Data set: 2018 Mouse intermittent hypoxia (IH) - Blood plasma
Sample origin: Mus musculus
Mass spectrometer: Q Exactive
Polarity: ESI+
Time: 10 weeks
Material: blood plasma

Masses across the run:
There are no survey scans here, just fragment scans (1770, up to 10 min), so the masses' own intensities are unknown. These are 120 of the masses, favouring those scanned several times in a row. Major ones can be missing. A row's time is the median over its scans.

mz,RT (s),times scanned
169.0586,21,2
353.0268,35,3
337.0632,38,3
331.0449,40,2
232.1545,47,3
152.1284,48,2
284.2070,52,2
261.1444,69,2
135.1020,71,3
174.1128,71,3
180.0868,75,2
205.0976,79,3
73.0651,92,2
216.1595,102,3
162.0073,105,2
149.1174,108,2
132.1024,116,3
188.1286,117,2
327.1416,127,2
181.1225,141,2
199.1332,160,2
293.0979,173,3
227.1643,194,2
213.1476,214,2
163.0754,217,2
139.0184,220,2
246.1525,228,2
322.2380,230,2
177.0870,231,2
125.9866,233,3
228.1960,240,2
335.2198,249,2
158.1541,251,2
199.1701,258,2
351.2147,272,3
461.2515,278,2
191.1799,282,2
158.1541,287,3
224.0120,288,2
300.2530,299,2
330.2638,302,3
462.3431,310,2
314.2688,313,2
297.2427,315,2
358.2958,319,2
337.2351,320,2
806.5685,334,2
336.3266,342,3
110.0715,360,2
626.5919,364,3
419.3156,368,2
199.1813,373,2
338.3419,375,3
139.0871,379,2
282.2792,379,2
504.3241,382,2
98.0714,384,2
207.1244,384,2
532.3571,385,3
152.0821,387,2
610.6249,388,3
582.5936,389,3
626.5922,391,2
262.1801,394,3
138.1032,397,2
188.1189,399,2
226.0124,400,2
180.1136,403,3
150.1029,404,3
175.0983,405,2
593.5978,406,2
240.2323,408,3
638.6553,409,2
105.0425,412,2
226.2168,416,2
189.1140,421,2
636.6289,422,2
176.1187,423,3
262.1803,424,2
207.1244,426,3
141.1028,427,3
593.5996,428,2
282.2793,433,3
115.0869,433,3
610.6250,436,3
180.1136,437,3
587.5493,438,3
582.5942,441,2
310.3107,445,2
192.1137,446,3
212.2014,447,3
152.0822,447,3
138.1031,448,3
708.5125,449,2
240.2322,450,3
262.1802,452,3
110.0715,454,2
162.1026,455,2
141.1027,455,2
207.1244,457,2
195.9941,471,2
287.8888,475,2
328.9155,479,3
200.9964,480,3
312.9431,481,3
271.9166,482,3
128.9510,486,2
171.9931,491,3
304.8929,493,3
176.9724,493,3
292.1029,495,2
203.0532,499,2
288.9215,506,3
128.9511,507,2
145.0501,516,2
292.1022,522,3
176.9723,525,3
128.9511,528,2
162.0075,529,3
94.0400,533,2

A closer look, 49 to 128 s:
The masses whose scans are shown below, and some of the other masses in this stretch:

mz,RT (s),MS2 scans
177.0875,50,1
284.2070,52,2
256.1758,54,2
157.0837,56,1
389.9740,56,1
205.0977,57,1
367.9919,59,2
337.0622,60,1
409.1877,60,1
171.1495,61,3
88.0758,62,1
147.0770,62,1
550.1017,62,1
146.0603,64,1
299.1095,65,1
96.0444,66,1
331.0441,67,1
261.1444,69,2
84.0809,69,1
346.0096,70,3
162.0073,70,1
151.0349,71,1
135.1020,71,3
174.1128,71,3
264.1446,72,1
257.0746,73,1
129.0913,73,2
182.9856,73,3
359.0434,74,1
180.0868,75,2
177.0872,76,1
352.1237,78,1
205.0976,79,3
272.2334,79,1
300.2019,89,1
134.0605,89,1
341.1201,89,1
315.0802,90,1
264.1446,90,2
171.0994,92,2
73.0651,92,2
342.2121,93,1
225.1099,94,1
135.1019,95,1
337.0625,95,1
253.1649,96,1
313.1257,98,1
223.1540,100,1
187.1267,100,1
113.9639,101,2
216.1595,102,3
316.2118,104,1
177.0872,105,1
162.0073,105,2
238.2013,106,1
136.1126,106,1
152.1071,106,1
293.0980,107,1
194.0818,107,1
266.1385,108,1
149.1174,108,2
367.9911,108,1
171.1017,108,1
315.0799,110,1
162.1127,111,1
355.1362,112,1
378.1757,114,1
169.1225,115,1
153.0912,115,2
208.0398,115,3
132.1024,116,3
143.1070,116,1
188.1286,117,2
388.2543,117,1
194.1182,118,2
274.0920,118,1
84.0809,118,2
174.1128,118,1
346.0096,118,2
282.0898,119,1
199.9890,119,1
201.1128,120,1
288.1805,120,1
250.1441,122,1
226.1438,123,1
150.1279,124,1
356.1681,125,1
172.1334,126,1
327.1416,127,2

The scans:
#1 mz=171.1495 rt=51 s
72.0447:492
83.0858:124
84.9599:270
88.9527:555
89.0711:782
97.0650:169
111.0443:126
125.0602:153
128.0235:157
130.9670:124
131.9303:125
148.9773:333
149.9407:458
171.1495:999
Likely formula C9H18N2O ([M+H]+, ion C9H19N2O+). Some main peaks are unassigned, so the spectrum may be mixed.

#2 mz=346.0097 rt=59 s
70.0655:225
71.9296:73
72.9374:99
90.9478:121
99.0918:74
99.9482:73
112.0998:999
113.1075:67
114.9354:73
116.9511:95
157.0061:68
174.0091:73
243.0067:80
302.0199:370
Reads as iron adduct ion (FeC10H14N2O8+). (p = 0.67)

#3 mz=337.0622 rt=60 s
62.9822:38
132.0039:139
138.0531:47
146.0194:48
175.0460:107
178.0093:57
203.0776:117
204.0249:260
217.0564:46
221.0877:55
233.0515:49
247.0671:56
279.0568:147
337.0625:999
Formula candidates: C9H13N4O10+, score 0.10.

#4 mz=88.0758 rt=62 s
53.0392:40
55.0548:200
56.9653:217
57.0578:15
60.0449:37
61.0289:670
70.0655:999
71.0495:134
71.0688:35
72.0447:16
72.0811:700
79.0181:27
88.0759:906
Likely formula C4H9NO ([M+H]+, ion C4H10NO+).

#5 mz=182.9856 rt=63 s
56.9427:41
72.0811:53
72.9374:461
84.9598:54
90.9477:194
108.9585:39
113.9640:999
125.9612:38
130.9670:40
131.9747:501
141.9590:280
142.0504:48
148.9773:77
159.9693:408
Reads as inorganic or metal-containing ion. (p = 0.80)

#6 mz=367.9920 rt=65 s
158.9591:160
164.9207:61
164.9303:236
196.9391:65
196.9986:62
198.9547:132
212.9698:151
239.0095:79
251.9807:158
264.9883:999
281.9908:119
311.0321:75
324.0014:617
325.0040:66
Reads as iron adduct ion (FeC9H14NO11+). (p = 0.80)

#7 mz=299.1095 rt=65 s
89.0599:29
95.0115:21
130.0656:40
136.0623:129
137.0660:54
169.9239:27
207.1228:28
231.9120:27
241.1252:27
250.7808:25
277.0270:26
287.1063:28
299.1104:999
Small ions: 136.0623 C5H6N5+, 89.0599 C4H9O2+. Possible markers: 136.0623 (protonated adenine), 89.0599 (polyethylene glycol unit).

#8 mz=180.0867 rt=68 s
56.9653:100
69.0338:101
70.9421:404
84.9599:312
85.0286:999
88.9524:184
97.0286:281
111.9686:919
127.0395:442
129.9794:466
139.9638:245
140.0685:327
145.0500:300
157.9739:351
Assigned ions: 127.0395 C6H7O3+, 85.0286 C4H5O2+. The ion is C6H14NO5+. Some main peaks are unassigned, so the spectrum may be mixed.

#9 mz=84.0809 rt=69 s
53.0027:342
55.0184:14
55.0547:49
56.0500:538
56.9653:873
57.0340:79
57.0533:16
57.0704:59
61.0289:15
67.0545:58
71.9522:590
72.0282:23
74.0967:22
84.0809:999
The ion is C5H10N+.

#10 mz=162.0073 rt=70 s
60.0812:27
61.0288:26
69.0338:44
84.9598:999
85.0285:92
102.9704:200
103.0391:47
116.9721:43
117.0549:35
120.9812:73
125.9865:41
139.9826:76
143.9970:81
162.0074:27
Reads as calcium adduct ion (CaC3H8NO4+). (p = 0.75)

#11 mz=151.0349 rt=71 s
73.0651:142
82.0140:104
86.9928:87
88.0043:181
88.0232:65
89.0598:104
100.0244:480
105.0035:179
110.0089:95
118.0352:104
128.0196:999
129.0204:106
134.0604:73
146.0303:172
Reads as magnesium adduct ion (MgC5H7N2O2+). (p = 0.79)

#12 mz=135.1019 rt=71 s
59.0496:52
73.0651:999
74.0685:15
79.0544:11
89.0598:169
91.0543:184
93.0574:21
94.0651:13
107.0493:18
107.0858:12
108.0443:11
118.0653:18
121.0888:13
Peaks explained: 89.0598 C4H9O2+, 73.0651 C4H9O+, 59.0496 C3H7O+. [M+H]+ of C6H14O3, probably 2-(2-Ethoxyethoxy)ethanol, CCOCCOCCO. (p = 0.79). Class: Organooxygen compounds.
Ranked candidates for C6H14O3 [M+H]+: 2-(2-Ethoxyethoxy)ethanol, CCOCCOCCO 79% | other 21%

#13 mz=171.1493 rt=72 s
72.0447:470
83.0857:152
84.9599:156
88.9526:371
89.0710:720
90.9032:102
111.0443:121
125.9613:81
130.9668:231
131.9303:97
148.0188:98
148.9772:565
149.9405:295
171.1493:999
The ion is C9H19N2O+.

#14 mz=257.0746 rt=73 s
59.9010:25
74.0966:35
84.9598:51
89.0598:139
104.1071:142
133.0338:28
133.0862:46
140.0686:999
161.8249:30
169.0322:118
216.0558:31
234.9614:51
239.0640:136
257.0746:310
Likely formula C8H14N2O6 ([M+Na]+, ion C8H14N2NaO6+). (p = 0.84)

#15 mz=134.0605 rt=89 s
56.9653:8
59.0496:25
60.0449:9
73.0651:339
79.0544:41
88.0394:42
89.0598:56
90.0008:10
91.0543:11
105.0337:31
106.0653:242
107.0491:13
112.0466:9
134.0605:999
Likely formula C8H7NO ([M+H]+, ion C8H8NO+).

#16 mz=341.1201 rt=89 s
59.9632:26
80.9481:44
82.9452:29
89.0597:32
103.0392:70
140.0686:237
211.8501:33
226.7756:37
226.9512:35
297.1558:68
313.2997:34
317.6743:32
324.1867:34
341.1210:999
Ion formula probably C14H22NaO8+. Another ion of the same compound would help confirm this.

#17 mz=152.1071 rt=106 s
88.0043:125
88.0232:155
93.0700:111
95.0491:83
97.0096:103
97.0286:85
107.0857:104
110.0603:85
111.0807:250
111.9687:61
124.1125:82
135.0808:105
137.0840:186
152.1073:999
The ion is C9H14NO+. (p = 0.93)

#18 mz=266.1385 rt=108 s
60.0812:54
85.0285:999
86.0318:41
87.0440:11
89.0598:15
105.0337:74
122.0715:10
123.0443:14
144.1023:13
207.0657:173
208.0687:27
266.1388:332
Putatively Benzoyl-carnitine (C14H20NO4, [M]+): C[N+](C)(C)CC(CC(=O)O)OC(=O)c1ccccc1

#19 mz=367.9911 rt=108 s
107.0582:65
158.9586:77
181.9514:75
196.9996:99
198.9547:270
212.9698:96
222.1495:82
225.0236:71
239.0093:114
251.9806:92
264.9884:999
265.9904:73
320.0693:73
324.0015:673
Reads as iron adduct ion (FeC9H14NO11+). (p = 0.80)

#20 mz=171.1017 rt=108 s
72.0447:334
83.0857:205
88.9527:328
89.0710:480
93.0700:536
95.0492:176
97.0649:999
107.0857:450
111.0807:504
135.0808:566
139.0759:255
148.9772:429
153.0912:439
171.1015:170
Assigned product ions: 135.0808 C9H11O+, 97.0649 C6H9O+, 93.0700 C7H9+. Likely formula C9H14O3 ([M+H]+, ion C9H15O3+). (p = 0.93)

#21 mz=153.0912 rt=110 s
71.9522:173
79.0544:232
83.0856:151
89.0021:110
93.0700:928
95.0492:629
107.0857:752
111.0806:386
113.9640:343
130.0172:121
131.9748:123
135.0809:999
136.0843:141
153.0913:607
The ion is C9H13O2+. Possibly formed in the source. (p = 1.00)

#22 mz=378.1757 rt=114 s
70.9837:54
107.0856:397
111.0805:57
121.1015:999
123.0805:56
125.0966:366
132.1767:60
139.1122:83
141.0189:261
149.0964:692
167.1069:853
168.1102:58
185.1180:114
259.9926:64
Assigned ions: 167.1069 C10H15O2+, 149.0964 C10H13O+, 141.0189 C6H5O4+, 125.0966 C8H13O+, 121.1015 C9H13+, 107.0856 C8H11+. Likely formula C16H24O9 ([M+NH4]+, ion C16H28NO9+). (p = 0.94)

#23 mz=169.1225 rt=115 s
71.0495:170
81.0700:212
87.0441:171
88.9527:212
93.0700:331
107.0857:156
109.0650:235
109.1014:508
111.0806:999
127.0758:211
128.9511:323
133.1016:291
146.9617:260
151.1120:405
The ion is C10H17O2+. (p = 1.00)

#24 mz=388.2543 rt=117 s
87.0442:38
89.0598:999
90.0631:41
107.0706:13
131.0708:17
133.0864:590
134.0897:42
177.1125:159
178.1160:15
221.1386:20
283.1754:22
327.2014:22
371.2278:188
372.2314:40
Octaethylene glycol, OCCOCCOCCOCCOCCOCCOCCOCCO; C16H34O9, [M+NH4]+. No standard was run. (p = 0.90). Class: Organooxygen compounds.
Ranked candidates for C16H34O9 [M+NH4]+: Octaethylene glycol, OCCOCCOCCOCCOCCOCCOCCOCCO 90% | other 10%

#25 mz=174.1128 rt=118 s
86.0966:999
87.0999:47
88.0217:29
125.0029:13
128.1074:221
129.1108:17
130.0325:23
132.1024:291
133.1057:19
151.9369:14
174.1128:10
C8H15NO3, seen as [M+H]+. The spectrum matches N-acetyl-l-leucine, CC(=O)NC(CC(C)C)C(=O)O (MSI level 2). Ambiguous: N-Acetyl-D-allo-isoleucine (CCC(C)C(N=C(C)O)C(=O)O) fits too.

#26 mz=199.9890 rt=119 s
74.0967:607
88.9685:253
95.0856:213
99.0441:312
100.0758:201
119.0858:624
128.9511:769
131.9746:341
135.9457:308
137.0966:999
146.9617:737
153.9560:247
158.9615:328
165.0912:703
Reads as iron adduct ion (FeC6H7N3Na+). (p = 0.96)

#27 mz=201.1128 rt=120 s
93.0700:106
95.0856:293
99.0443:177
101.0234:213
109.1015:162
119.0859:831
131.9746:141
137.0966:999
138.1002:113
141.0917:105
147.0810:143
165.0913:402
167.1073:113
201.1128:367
The ion is C10H17O4+. (p = 1.00)

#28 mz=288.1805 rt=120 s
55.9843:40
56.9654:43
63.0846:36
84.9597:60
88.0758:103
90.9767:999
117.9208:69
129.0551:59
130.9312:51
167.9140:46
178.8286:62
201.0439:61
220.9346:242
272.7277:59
Small ions: 129.0551 C6H9O3+, 88.0758 C4H10NO+.

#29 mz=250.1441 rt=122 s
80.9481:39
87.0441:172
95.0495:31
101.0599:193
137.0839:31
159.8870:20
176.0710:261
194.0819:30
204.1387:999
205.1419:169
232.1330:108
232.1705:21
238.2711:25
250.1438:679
The ion is C14H20NO3+. (p = 1.00)

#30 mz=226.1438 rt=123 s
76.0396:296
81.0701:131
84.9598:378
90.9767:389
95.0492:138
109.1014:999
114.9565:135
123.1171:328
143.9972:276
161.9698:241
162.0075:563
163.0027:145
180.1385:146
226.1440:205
Assigned ions: 123.1171 C9H15+, 109.1014 C8H13+. Likely formula C12H19NO3 ([M+H]+, ion C12H20NO3+). (p = 0.73)

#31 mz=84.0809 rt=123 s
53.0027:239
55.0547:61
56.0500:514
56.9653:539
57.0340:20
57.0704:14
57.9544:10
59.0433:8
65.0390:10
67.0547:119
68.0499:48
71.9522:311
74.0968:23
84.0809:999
Assigned ions: 68.0499 C4H6N+, 67.0547 C5H7+, 56.0500 C3H6N+, 55.0547 C4H7+. The ion is C5H10N+.

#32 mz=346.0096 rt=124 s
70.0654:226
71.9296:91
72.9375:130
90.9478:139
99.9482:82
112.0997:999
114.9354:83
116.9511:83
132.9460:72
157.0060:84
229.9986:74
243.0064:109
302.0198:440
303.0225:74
Reads as iron adduct ion (FeC10H14N2O8+). (p = 0.67)

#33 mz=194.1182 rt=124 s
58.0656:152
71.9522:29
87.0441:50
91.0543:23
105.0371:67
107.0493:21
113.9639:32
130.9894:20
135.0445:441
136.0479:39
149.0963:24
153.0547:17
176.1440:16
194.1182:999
Assigned product ions: 149.0963 C10H13O+, 135.0445 C8H7O2+, 87.0441 C4H7O2+, 58.0656 C3H8N+. Likely formula C11H16NO2 ([M]+, ion C11H16NO2+). (p = 0.82).
Ranked candidates for C11H16NO2 [M]+: (4-carboxyphenyl)methyl-trimethylazanium, C[N+](C)(C)Cc1ccc(C(=O)O)cc1 52% | (3-carboxyphenyl)methyl-trimethylazanium, C[N+](C)(C)Cc1cccc(C(=O)O)c1 6% | other 42%

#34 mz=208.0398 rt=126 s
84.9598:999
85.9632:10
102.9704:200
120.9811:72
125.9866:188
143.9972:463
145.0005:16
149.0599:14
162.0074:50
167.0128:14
Reads as calcium adduct ion (CaC7H10N3O2+). (p = 0.80)

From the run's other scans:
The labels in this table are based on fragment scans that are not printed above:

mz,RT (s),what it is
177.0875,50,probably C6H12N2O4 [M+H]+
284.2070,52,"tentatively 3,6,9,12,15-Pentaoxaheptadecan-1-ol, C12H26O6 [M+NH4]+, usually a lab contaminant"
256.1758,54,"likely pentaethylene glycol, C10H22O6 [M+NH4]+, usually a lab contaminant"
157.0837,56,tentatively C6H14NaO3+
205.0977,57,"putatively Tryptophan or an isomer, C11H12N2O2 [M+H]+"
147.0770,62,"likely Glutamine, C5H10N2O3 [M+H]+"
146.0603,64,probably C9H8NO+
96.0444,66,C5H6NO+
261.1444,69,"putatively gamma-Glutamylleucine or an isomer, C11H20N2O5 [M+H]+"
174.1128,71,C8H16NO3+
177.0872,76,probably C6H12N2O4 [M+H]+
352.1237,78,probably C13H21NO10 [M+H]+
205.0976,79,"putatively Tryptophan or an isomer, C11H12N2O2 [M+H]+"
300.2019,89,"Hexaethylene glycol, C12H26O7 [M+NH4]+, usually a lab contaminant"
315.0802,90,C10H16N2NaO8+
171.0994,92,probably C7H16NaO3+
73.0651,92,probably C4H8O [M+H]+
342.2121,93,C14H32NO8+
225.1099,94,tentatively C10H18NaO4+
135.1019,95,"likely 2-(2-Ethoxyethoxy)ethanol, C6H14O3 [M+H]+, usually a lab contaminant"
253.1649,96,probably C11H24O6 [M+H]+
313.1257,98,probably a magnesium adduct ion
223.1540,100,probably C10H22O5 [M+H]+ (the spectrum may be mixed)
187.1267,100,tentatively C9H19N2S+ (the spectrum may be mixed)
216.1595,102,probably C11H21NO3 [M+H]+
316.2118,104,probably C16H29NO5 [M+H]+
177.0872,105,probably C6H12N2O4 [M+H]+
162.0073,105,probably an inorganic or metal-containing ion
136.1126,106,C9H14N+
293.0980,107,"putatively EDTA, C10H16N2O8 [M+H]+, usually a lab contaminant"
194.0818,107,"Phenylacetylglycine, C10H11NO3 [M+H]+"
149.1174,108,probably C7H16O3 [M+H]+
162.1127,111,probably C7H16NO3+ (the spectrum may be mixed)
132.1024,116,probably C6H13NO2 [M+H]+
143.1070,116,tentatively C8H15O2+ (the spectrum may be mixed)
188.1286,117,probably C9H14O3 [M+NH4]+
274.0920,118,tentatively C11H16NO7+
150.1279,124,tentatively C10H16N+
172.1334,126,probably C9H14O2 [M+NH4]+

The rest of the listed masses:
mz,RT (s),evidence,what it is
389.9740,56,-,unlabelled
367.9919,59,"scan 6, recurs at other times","probably an iron adduct ion (perhaps background, or a peak's tail)"
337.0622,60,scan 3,unlabelled
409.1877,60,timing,probably [2M+H]+ of the molecule that gives 205.0977 (putatively Tryptophan or an isomer)
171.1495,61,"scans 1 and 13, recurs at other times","probably C9H18N2O [M+H]+ (the spectrum may be mixed) (perhaps background, or a peak's tail)"
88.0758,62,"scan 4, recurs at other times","probably C4H9NO [M+H]+ (perhaps background, or a peak's tail)"
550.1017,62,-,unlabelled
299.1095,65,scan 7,unlabelled
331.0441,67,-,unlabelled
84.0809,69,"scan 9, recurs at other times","probably C5H10N+ (perhaps background, or a peak's tail)"
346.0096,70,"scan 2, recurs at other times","probably an iron adduct ion (perhaps background, or a peak's tail)"
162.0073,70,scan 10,probably a calcium adduct ion
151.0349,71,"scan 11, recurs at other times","probably a magnesium adduct ion (perhaps background, or a peak's tail)"
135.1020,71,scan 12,"likely 2-(2-Ethoxyethoxy)ethanol, C6H14O3 [M+H]+, usually a lab contaminant"
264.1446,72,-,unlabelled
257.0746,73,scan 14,probably C8H14N2O6 [M+Na]+
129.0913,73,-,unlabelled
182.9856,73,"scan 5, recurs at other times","probably an inorganic or metal-containing ion (perhaps background, or a peak's tail)"
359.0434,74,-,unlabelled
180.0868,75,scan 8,probably C6H14NO5+ (the spectrum may be mixed)
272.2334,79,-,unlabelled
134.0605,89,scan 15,probably C8H7NO [M+H]+
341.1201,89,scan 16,tentatively C14H22NaO8+
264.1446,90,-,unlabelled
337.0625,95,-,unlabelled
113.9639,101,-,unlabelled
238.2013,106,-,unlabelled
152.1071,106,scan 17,C9H14NO+
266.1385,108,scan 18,"putatively Benzoyl-carnitine, C14H20NO4 [M]+"
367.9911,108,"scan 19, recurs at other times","probably an iron adduct ion (perhaps background, or a peak's tail)"
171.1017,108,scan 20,probably C9H14O3 [M+H]+
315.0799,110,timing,"probably [M+Na]+ of the molecule that gives 293.0980 (putatively EDTA), usually a lab contaminant"
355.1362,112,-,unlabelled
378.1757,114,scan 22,probably C16H24O9 [M+NH4]+
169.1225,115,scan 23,C10H17O2+
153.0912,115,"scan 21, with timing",probably [M+H-H2O]+ of the molecule that gives 188.1286 (C9H14O3)
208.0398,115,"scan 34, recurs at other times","probably a calcium adduct ion (perhaps background, or a peak's tail)"
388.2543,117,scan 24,"Octaethylene glycol, C16H34O9 [M+NH4]+, usually a lab contaminant"
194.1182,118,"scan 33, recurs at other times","probably C11H16NO2 [M]+ (perhaps background, or a peak's tail)"
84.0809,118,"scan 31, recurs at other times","probably C5H10N+ (perhaps background, or a peak's tail)"
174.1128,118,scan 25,"putatively N-acetyl-l-leucine or an isomer, C8H15NO3 [M+H]+"
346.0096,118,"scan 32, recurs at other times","probably an iron adduct ion (perhaps background, or a peak's tail)"
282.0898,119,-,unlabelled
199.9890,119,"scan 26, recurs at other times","probably an iron adduct ion (perhaps background, or a peak's tail)"
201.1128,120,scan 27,C10H17O4+
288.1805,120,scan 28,unlabelled
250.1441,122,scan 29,C14H20NO3+
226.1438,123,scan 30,probably C12H19NO3 [M+H]+
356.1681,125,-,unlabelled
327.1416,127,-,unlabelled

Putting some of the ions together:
- At 57 s, 2 masses probably come from one molecule, putatively Tryptophan or an isomer (C11H12N2O2): 205.0977 [M+H]+ and 409.1877 [2M+H]+.
- At 107 s, 2 masses probably come from one molecule, putatively EDTA (C10H16N2O8), usually a lab contaminant: 293.0980 [M+H]+ and 315.0799 [M+Na]+.
- At 117 s, 2 masses probably come from one molecule, C9H14O3: 188.1286 [M+NH4]+ and 153.0912 [M+H-H2O]+.